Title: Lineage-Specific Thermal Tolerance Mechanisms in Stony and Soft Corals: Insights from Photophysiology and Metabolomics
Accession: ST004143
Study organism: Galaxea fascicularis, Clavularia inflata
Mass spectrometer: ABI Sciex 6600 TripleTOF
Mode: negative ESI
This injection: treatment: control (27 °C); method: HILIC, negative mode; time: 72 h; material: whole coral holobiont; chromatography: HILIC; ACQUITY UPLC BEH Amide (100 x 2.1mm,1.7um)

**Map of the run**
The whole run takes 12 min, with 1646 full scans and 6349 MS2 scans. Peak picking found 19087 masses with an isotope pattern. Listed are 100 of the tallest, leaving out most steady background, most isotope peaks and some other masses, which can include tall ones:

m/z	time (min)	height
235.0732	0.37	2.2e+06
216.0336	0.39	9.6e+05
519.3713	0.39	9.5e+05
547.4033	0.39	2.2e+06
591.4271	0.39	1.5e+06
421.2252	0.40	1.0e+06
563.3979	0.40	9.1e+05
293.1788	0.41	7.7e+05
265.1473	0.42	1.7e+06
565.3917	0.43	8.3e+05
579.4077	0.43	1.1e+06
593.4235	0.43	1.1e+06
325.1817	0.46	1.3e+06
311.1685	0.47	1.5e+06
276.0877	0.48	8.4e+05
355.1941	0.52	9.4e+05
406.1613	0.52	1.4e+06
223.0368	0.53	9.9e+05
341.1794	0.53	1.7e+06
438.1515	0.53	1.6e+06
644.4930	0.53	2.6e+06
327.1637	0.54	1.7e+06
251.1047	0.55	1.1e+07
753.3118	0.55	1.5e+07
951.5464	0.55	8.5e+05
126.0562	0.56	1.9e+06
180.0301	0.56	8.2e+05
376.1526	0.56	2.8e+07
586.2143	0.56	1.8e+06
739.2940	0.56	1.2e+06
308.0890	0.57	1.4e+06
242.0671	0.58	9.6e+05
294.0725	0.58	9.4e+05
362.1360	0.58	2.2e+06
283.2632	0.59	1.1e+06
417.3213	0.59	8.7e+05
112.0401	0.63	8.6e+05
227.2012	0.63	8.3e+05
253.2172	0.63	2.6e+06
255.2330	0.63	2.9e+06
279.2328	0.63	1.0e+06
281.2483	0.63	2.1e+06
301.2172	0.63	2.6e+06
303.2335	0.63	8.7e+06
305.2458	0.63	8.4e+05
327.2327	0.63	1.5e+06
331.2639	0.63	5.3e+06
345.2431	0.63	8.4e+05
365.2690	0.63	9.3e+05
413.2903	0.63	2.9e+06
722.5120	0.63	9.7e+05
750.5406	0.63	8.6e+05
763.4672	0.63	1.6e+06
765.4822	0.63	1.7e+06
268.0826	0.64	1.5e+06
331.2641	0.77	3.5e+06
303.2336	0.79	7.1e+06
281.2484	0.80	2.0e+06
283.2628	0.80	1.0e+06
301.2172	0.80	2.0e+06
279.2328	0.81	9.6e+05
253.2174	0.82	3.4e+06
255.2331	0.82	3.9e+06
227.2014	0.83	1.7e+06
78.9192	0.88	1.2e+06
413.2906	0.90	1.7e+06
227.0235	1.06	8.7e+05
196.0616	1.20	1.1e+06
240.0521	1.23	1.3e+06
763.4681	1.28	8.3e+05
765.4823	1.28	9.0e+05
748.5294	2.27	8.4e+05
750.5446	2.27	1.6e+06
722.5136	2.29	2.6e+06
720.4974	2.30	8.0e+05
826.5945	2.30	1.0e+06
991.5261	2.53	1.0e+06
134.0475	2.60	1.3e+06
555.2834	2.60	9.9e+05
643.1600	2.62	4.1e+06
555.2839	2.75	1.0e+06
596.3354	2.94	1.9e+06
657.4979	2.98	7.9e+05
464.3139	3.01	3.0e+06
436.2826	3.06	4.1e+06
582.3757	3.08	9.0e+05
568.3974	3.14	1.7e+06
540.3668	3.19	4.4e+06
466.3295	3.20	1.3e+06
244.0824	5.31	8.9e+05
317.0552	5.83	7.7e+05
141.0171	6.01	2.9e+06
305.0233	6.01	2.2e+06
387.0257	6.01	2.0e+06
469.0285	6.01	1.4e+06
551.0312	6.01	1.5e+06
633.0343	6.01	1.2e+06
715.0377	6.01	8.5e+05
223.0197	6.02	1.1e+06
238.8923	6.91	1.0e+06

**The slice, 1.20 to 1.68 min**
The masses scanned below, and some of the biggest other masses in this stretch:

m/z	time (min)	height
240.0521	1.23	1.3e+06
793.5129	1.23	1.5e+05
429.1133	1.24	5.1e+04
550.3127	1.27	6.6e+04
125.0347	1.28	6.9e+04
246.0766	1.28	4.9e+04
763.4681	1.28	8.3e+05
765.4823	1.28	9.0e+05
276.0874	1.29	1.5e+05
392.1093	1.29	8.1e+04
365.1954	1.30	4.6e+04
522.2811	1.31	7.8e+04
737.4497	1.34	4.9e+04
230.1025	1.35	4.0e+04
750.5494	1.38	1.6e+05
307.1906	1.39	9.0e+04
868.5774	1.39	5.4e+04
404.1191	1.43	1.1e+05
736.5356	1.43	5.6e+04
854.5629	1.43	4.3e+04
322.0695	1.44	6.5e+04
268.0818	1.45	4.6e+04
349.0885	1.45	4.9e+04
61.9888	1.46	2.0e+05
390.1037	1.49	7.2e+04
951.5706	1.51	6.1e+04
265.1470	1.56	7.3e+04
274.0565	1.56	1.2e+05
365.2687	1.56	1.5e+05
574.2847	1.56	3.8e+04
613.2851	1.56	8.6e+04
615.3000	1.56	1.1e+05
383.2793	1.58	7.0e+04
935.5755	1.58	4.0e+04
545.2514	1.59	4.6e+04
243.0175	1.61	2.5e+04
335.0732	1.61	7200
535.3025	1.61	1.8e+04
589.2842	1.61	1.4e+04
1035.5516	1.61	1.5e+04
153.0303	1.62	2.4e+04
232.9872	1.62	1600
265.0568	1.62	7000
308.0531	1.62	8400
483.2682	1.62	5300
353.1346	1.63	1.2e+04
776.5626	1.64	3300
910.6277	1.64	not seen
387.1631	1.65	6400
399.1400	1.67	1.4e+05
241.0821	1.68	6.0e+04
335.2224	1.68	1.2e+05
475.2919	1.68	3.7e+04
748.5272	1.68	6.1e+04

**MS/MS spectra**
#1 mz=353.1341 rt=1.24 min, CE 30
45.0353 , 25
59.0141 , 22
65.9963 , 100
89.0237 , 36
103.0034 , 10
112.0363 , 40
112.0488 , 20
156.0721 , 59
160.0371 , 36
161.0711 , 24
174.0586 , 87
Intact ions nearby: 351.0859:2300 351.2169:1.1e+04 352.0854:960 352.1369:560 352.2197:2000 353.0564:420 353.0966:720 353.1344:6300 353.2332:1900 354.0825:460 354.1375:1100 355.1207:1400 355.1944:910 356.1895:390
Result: Fragments with one fitting formula: 103.0034 C3H3O4-, 89.0237 C3H5O3-, 59.0141 C2H3O2-, 45.0353 C2H5O-. Often a marker: 89.0237 (lactate); isomers are possible. No confident formula. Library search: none.

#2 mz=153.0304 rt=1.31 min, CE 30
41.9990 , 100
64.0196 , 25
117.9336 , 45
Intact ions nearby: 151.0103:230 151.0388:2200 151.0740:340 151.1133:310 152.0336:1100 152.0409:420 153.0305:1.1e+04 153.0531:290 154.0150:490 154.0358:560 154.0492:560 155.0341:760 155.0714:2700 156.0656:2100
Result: Tentative composition C6H5N2O3-. Confidence 0.51.
Assigned peaks:
41.9990: CNO- loss of C5H5NO2
64.0196: C4H2N- loss of C2H3NO3

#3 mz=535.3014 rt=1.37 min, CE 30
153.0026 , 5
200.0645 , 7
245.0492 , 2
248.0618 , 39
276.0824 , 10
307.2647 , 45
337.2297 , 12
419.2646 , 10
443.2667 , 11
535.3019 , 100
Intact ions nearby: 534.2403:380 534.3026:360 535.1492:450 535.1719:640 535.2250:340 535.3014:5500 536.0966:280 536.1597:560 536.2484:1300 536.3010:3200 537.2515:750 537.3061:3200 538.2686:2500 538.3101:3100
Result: Tentative composition C26H48O9P-. This scan alone may not settle the call.

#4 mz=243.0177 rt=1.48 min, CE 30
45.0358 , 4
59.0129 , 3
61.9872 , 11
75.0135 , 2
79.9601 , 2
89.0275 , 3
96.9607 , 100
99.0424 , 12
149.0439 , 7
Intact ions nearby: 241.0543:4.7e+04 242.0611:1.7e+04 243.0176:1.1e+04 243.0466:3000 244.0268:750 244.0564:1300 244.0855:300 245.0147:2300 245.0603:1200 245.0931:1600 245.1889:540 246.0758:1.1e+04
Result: Ion formula C6H11O8S-; adduct and structure open. Confidence 1.00.
Assigned peaks:
96.9607: HO4S- loss of C6H10O4
149.0439: C5H9O5- loss of CH2O3S

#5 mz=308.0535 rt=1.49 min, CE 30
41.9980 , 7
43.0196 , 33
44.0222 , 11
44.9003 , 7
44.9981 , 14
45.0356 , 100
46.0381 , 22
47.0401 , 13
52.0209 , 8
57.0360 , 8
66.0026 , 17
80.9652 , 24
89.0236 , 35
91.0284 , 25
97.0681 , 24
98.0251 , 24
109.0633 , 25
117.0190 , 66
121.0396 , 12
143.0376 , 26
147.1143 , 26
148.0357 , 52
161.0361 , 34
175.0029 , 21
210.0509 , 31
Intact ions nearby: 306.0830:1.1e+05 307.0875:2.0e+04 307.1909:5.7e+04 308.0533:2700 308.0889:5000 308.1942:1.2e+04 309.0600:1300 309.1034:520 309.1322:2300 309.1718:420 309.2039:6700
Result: Fragments with one fitting formula: 98.0251 C4H4NO2-, 89.0236 C3H5O3-, 57.0360 C3H5O-, 45.0356 C2H5O-, 43.0196 C2H3O-. Often a marker: 89.0236 (lactate); isomers are possible. Ranked ion formulas (unconfirmed): C9H14N3O7S- 0.09. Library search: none. The spectrum may be mixed.

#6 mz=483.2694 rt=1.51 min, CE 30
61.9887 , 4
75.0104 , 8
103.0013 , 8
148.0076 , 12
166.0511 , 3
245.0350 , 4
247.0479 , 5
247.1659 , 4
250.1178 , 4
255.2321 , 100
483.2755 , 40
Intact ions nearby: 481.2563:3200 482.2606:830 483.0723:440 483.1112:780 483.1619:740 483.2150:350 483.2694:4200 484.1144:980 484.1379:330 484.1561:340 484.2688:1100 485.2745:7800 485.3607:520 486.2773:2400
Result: Likely the lipid LPG 16:0 (C22H45O9P, [M-H]-). Confidence 0.74.
Assigned peaks:
255.2321: C16H31O2-
483.2755: C22H44O9P- precursor

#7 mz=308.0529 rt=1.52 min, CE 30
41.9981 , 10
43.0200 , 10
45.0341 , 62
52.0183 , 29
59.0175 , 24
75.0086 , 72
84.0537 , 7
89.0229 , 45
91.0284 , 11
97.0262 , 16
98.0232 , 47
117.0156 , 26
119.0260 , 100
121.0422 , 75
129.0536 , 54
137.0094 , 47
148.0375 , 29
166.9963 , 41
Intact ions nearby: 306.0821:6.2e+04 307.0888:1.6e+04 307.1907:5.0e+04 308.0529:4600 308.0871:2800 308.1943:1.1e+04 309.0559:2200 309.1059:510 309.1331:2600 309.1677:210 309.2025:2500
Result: Fragments with one fitting formula: 89.0229 C3H5O3-, 75.0086 C2H3O3-, 52.0183 C3H2N-, 45.0341 C2H5O-, 43.0200 C2H3O-. Often a marker: 89.0229 (lactate); isomers are possible. No confident formula. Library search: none. The spectrum may be mixed.

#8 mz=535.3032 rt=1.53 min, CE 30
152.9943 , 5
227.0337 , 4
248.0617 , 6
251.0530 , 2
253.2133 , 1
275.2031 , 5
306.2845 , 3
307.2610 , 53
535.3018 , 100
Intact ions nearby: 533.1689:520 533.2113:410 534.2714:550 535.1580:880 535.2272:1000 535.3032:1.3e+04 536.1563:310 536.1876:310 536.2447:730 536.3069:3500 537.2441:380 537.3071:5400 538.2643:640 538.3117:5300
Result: LPG 20:2, C26H49O9P, [M-H]-; lysophosphatidylglycerol by its class-specific fragments.
Assigned peaks:
152.9943: C3H6O5P-
275.2031: C18H27O2-
307.2610: C20H35O2-
535.3018: C26H48O9P- precursor

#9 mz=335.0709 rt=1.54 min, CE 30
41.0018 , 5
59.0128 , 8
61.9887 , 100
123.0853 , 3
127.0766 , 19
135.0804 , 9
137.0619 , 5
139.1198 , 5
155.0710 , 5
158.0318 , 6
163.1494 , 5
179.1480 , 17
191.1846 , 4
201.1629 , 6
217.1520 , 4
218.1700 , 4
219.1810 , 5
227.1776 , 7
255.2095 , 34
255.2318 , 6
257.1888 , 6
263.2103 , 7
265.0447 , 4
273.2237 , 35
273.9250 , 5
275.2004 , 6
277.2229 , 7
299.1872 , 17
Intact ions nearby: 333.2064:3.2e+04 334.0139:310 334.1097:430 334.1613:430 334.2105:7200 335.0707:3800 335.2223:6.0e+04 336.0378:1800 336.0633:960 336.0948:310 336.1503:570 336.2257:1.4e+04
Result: Fragments with one fitting formula: 59.0128 C2H3O2-, 41.0018 C2HO-. No confident formula. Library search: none. The spectrum may be mixed.

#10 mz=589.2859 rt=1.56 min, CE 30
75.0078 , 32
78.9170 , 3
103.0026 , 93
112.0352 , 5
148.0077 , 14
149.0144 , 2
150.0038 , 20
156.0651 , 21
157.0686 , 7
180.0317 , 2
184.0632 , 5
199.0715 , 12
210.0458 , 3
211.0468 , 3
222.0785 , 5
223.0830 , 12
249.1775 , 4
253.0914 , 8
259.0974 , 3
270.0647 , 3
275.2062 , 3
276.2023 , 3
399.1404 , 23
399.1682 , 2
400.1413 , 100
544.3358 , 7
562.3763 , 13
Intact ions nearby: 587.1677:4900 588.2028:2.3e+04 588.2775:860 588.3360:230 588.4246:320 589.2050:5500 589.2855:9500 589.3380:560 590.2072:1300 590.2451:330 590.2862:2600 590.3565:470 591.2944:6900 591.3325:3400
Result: Fragments with one fitting formula: 103.0026 C3H3O4-, 75.0078 C2H3O3-. No confident formula. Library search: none.

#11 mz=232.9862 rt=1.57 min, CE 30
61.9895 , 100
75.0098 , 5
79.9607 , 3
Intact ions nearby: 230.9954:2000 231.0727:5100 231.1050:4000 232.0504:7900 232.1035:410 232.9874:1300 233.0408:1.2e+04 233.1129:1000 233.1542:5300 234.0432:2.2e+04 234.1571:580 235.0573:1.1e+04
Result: Tentative composition C6H5N2O6S-. Confidence 0.61. The spectrum may be mixed.
Assigned peaks:
75.0098: C2H3O3- loss of C4H2N2O3S

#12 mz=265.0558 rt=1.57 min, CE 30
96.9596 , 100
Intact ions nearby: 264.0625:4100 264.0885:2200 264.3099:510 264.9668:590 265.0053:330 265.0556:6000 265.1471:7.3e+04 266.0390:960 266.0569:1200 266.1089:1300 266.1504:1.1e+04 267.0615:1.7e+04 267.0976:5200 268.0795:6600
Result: Tentative composition C13H13O4S-. This scan alone may not settle the call. Confidence 0.81. The spectrum may be mixed.
Assigned peaks:
96.9596: HO4S- loss of C13H12

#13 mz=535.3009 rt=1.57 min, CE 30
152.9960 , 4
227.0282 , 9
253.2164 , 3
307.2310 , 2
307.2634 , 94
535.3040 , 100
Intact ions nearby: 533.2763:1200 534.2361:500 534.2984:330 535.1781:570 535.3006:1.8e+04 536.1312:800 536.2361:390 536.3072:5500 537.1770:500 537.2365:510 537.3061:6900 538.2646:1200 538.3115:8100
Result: Tentatively the lipid LPG 20:2 (C26H49O9P, [M-H]-). Confidence 0.61.
Assigned peaks:
152.9960: C3H6O5P-
307.2634: C20H35O2-
535.3040: C26H48O9P- precursor

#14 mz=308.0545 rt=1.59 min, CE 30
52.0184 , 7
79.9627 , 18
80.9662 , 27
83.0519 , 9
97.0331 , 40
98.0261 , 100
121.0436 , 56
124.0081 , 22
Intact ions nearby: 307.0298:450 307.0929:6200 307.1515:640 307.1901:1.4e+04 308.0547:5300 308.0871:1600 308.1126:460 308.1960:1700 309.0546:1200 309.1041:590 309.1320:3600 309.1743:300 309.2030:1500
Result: Tentative composition C11H15ClNO7-. This ion alone may not settle the call. Confidence 0.57.
Assigned peaks:
52.0184: C3H2N-
98.0261: C4H4NO2-
121.0436: C5H10ClO- loss of C6H5NO6

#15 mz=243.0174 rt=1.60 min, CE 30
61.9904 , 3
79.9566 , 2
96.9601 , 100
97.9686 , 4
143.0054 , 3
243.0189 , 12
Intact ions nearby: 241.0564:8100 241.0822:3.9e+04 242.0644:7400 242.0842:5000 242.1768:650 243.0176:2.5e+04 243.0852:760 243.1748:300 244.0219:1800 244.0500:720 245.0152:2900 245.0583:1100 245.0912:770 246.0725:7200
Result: C6H11O8S-; most likely C6H12O8S as [M-H]-. No structure assigned. Confidence 0.98.
Ranked candidates for C6H12O8S [M-H]-:
CC1OC(OS(=O)(=O)O)C(O)C(O)C1O: 0.12
CC1OC(O)C(O)C(OS(=O)(=O)O)C1O: 0.07
[(2S)-3,4,5-trihydroxyoxan-2-yl]methyl hydrogen sulfate, O=S(=O)(O)OCC1OCC(O)C(O)C1O: 0.06
CC(OS(=O)(=O)O)C(O)C(O)C(O)C=O: 0.05
none of these: 0.70
Assigned peaks:
96.9601: HO4S- loss of C6H10O4
243.0189: C6H11O8S- precursor

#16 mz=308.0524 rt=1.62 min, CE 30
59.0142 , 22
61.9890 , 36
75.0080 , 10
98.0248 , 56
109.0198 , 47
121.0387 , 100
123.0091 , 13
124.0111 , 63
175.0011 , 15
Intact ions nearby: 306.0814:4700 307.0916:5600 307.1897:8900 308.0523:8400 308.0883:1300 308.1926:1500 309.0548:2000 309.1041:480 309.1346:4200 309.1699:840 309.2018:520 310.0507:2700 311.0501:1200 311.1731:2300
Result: Fragments with one fitting formula: 98.0248 C4H4NO2-, 75.0080 C2H3O3-, 59.0142 C2H3O2-. Ranked ion formulas (unconfirmed): C9H14N3O7S- 0.10. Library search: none.

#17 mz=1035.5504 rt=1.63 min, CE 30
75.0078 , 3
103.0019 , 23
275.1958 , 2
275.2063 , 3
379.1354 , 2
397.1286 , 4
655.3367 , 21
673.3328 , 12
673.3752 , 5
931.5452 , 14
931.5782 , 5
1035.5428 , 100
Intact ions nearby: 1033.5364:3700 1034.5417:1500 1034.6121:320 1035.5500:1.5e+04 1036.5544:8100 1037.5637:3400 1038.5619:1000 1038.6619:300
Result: Fragments with one fitting formula: 103.0019 C3H3O4-, 75.0078 C2H3O3-. No confident formula. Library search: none.

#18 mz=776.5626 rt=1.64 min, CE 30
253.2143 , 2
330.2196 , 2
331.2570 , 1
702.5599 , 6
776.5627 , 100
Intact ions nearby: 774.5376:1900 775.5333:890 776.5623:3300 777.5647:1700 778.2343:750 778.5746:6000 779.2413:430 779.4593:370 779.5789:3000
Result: Likely the lipid HexCer 37:2;O3 (C43H81NO9, [M+Na-2H]-). This ion alone may not settle the call. Confidence 0.80.
Assigned peaks:
702.5599: C41H77NNaO6- loss of C2H2O3
776.5627: C43H79NNaO9- precursor

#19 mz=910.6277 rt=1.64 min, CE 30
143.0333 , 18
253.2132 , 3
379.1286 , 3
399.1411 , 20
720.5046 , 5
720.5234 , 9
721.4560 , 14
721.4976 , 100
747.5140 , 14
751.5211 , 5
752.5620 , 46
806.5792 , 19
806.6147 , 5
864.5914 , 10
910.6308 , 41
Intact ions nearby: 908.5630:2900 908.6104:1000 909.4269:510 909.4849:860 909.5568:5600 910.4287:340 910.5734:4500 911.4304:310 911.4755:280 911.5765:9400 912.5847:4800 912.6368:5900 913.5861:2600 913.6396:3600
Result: Tentatively the lipid HexCer 40:2;O3 (C46H87NO9, [M+CF3COO]-). This ion alone may not settle the call. Confidence 0.68.

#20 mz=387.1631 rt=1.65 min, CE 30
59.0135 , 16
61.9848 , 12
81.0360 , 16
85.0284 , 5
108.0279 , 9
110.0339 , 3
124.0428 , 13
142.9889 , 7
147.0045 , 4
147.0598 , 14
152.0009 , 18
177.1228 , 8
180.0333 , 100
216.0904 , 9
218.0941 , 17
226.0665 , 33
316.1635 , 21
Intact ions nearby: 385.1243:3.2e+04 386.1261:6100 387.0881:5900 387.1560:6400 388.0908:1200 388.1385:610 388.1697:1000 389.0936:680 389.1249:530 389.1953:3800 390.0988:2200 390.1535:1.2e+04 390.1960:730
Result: Fragments with one fitting formula: 81.0360 C5H5O-, 59.0135 C2H3O2-. No confident formula. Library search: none.

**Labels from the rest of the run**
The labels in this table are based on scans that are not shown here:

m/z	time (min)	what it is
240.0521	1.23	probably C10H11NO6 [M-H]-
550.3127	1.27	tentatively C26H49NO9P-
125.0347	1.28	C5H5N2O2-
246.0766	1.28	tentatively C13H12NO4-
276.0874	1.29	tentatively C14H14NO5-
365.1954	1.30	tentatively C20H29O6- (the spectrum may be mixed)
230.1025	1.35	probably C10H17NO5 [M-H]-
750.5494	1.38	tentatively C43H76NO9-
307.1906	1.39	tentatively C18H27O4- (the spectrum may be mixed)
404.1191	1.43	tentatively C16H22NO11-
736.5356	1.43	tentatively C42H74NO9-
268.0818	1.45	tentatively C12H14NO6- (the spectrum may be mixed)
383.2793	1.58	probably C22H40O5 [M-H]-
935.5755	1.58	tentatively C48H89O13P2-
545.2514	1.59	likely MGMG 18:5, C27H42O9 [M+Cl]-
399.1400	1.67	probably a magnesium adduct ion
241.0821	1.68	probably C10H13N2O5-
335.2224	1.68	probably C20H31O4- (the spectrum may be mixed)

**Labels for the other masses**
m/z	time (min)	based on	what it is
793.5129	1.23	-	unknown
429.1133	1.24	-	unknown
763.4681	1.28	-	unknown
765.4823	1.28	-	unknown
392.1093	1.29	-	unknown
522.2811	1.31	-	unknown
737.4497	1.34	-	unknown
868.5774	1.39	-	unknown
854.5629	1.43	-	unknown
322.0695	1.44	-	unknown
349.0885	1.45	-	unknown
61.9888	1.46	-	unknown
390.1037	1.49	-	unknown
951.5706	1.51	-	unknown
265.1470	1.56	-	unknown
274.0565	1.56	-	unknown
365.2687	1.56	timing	probably [M-H-H2O]- of the molecule that gives 383.2793 (C22H40O5)
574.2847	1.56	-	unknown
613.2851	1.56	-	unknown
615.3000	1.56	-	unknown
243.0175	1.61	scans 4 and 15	probably C6H12O8S [M-H]-
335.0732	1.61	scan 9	unknown
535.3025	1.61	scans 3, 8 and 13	LPG 20:2, C26H49O9P [M-H]-
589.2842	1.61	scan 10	unknown
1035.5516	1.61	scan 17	unknown
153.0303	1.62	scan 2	tentatively C6H5N2O3-
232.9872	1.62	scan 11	tentatively C6H5N2O6S- (the spectrum may be mixed)
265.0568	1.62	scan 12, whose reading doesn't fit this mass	unknown
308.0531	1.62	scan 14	tentatively C11H15ClNO7-
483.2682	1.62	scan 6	likely LPG 16:0, C22H45O9P [M-H]-
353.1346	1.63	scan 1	unknown
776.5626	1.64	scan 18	likely HexCer 37:2;O3, C43H81NO9 [M+Na-2H]-
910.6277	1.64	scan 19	tentatively HexCer 40:2;O3, C46H87NO9 [M+CF3COO]- (not in the survey scan, so doubtful)
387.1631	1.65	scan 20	unknown
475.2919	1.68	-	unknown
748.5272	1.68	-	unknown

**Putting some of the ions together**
- At 1.58 min, 2 masses probably come from one molecule, C22H40O5: 383.2793 [M-H]- and 365.2687 [M-H-H2O]-.